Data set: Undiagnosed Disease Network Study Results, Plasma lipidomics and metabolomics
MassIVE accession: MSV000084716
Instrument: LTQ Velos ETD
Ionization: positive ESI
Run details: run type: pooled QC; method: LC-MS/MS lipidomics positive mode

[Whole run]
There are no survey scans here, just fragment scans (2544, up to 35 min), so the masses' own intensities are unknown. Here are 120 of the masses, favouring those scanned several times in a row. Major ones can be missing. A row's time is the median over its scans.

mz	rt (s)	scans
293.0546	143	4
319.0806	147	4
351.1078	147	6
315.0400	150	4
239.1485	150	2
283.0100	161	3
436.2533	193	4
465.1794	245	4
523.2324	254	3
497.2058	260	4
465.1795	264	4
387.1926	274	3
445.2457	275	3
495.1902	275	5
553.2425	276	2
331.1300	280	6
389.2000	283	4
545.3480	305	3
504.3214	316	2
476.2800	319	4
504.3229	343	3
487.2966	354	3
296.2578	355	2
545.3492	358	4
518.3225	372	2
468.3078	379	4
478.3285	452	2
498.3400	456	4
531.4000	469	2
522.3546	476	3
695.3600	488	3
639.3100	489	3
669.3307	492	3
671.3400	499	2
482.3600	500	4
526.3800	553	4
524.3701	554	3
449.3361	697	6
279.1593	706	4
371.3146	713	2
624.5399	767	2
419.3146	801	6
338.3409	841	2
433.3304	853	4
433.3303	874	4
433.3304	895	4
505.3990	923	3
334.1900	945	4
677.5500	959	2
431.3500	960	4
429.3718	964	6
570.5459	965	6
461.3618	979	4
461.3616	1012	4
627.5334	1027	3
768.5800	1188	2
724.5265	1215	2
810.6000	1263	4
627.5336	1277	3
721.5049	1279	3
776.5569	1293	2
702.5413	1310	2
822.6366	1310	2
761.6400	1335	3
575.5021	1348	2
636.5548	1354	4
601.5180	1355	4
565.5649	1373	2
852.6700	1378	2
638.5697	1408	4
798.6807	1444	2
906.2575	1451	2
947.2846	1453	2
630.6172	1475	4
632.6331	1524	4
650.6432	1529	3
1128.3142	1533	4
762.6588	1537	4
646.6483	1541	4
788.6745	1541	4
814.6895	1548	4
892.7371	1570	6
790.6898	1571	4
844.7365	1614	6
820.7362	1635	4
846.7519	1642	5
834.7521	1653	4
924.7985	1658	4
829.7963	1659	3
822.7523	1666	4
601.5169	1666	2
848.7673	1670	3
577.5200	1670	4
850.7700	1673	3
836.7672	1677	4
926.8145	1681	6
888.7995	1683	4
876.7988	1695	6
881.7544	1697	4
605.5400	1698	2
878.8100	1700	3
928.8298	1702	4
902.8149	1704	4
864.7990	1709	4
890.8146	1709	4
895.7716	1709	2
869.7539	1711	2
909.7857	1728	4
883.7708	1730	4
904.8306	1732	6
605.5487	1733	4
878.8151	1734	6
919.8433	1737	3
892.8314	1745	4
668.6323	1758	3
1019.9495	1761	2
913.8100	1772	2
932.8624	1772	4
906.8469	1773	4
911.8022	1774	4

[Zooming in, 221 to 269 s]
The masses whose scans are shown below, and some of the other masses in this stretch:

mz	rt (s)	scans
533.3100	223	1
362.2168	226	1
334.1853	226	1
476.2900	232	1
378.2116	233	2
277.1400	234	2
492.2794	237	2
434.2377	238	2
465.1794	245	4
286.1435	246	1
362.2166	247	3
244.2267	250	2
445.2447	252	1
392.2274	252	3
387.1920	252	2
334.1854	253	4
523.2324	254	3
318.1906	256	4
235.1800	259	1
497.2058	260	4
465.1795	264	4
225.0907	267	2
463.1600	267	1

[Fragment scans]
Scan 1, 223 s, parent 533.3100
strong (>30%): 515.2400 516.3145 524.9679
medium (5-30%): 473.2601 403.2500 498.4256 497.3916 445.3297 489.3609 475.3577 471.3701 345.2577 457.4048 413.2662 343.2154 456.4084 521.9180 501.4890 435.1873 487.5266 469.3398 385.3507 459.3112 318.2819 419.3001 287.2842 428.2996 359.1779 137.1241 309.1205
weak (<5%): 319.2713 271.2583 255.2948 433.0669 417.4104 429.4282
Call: Best ion formula, uncertain: C30H45O8+. A better scan would help confirm this. Much of the strong signal is not assigned to this ion.

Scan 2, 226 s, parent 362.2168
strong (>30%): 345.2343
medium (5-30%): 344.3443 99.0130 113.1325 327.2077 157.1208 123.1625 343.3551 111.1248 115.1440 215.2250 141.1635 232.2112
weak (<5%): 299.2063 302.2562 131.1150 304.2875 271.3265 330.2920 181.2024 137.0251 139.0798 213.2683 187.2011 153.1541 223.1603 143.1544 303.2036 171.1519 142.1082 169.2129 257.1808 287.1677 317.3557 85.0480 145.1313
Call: The ion is C17H32NO7+. A better scan would help confirm this. Much of the strong signal is not assigned to this ion.

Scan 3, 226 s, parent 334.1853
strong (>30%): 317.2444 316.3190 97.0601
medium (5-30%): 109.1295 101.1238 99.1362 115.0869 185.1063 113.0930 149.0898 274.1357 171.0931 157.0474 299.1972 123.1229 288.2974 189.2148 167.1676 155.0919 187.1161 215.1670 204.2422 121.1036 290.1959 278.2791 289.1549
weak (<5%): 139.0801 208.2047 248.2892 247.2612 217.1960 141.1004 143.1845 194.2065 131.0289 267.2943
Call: The ion is C15H28NO7+. A better scan would help confirm this. Much of the strong signal is not assigned to this ion.

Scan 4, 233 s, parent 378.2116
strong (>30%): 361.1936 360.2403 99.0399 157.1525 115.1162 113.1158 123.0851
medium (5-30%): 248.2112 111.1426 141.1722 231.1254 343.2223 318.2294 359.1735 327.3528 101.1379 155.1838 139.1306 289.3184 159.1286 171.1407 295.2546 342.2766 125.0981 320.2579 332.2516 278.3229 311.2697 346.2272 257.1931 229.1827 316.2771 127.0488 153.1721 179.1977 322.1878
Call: Best ion formula, uncertain: C17H32NO8+. A better scan would help confirm this. Much of the strong signal is not assigned to this ion.

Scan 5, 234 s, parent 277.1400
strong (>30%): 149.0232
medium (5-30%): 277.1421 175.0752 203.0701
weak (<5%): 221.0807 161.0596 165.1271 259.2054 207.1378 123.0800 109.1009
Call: Best ion formula, uncertain: C16H21O4+.
Peak assignments:
m/z 149.0232 C8H5O3+
m/z 175.0752 C11H11O2+
m/z 203.0701 C12H11O3+
m/z 277.1421 C16H21O4+ (precursor)

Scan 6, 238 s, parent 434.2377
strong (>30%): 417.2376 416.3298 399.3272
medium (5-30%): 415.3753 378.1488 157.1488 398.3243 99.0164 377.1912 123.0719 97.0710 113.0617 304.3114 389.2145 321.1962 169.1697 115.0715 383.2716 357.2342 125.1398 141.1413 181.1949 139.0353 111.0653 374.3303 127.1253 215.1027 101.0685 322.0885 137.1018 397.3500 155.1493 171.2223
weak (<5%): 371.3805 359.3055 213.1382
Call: Best ion formula, uncertain: C20H36NO9+. A better scan would help confirm this. Much of the strong signal is not assigned to this ion.

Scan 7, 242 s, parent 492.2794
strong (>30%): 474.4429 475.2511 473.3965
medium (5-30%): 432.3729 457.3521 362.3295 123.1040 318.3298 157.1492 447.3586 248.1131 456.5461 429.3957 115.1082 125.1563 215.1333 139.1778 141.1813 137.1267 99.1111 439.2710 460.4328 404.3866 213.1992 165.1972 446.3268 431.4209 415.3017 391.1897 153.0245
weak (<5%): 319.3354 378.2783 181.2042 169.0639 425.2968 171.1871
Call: The ion is C23H42NO10+. A better scan would help confirm this.

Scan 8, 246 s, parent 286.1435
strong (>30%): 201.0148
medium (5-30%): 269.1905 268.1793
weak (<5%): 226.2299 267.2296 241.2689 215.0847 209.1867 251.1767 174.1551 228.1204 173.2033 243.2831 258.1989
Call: Best ion formula, uncertain: C17H20NO3+. A better scan would help confirm this. Much of the strong signal is not assigned to this ion.

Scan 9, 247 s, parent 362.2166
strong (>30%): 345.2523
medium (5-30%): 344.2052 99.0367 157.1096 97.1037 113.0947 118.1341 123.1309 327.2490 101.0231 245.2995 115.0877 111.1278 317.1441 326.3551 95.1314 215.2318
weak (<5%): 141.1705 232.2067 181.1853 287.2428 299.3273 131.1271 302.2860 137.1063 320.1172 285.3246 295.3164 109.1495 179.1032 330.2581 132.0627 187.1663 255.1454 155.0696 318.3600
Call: The ion is C17H32NO7+. A better scan would help confirm this. Much of the strong signal is not assigned to this ion.

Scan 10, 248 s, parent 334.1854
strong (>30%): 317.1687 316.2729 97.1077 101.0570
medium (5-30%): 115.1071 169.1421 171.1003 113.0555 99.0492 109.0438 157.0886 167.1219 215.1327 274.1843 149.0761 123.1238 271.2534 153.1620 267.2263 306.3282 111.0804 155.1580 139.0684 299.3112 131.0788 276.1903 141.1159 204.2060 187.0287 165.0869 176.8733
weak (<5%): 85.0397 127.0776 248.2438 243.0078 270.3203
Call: The ion is C15H28NO7+. A better scan would help confirm this. Much of the strong signal is not assigned to this ion.

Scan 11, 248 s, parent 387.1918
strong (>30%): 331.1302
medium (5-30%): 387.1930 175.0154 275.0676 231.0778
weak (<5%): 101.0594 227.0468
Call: Neutral losses: C4H8 to 331.1302. Tentative formulas, best first: C19H32O6P+ 0.55; C24H28NaO3+ 0.09. Top candidate: [M+H]+ of C19H31O6P. Assuming C19H32O6P+: peaks explained: 331.1302 C15H24O6P+, 275.0676 C11H16O6P+, 231.0778 C10H16O4P+, 175.0154 C6H8O4P+.

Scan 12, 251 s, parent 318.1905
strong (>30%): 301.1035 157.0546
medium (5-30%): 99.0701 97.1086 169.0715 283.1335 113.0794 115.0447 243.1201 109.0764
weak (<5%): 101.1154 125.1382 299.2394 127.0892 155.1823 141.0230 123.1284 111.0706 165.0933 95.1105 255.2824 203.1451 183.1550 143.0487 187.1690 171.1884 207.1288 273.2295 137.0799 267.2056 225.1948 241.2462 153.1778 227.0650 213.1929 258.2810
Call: The ion is C15H28NO6+. A better scan would help confirm this. Much of the strong signal is not assigned to this ion.

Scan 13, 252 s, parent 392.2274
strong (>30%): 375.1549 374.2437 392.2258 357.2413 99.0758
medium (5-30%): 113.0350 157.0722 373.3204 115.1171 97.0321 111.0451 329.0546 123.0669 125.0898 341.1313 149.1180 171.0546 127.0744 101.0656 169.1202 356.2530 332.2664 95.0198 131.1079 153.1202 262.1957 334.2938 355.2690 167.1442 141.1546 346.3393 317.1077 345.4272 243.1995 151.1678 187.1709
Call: Best ion formula, uncertain: C18H34NO8+. A better scan would help confirm this. Much of the strong signal is not assigned to this ion.

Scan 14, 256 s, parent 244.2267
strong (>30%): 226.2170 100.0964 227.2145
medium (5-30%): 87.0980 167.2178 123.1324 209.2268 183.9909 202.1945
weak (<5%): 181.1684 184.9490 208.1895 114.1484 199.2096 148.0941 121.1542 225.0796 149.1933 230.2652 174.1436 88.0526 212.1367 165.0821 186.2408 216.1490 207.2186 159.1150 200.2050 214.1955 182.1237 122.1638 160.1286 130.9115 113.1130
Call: The ion is C14H30NO2+.

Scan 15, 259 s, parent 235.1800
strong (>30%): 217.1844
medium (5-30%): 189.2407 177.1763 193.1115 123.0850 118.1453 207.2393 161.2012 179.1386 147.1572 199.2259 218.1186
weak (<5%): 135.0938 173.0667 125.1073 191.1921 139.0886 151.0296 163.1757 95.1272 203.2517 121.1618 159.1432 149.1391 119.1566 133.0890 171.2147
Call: Best ion formula, uncertain: C14H23N2O+. A better scan would help confirm this. Much of the strong signal is not assigned to this ion.

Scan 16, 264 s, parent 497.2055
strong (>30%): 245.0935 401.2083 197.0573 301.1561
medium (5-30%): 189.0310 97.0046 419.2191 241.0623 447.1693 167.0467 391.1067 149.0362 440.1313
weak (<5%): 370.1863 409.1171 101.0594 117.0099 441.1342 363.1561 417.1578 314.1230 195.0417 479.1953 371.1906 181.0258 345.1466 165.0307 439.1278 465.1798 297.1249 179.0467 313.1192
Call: Best ion formula, uncertain: C21H39O9P2+.
Peak assignments:
m/z 97.0046 CH6O3P+
m/z 149.0362 C5H10O3P+
m/z 167.0467 C5H12O4P+
m/z 189.0310 C7H10O4P+
m/z 197.0573 C6H14O5P+
m/z 241.0623 C11H14O4P+
m/z 245.0935 C11H18O4P+
m/z 301.1561 C15H26O4P+
m/z 401.2083 C20H34O6P+
m/z 447.1693 C20H33O7P2+

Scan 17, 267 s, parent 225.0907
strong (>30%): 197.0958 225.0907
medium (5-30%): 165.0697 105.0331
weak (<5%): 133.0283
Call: Tentatively methyl 2-hydroxy-2,2-diphenylacetate, COC(=O)C(O)(c1ccccc1)c1ccccc1 (C15H14O3, [M+H-H2O]+).
Peak assignments:
m/z 105.0331 C7H5O+
m/z 165.0697 C13H9+
m/z 197.0958 C14H13O+
m/z 225.0907 C15H13O2+ (precursor)
Candidates for C15H14O3 [M+H-H2O]+, with the chance of each:
methyl 2-hydroxy-2,2-diphenylacetate, COC(=O)C(O)(c1ccccc1)c1ccccc1: 0.69
none of these: 0.31

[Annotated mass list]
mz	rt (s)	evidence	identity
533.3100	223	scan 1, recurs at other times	tentatively C30H45O8+ (the spectrum may be mixed) (perhaps background, or a peak's tail)
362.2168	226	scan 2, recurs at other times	probably C17H32NO7+ (the spectrum may be mixed) (perhaps background, or a peak's tail)
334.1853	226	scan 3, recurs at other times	probably C15H28NO7+ (the spectrum may be mixed) (perhaps background, or a peak's tail)
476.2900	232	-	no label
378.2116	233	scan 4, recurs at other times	tentatively C17H32NO8+ (the spectrum may be mixed) (perhaps background, or a peak's tail)
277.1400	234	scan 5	tentatively C16H21O4+
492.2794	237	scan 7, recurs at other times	probably C23H42NO10+ (perhaps background, or a peak's tail)
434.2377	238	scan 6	tentatively C20H36NO9+ (the spectrum may be mixed)
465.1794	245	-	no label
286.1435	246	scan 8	tentatively C17H20NO3+ (the spectrum may be mixed)
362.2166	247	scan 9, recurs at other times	probably C17H32NO7+ (the spectrum may be mixed) (perhaps background, or a peak's tail)
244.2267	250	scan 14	probably C14H30NO2+
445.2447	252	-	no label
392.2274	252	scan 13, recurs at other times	tentatively C18H34NO8+ (the spectrum may be mixed) (perhaps background, or a peak's tail)
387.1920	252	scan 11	no label
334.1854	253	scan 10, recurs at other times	probably C15H28NO7+ (the spectrum may be mixed) (perhaps background, or a peak's tail)
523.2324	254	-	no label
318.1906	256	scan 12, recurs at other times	probably C15H28NO6+ (the spectrum may be mixed) (perhaps background, or a peak's tail)
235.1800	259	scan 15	tentatively C14H23N2O+ (the spectrum may be mixed)
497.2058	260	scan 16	tentatively C21H39O9P2+
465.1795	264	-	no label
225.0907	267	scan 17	tentatively methyl 2-hydroxy-2,2-diphenylacetate, C15H14O3 [M+H-H2O]+
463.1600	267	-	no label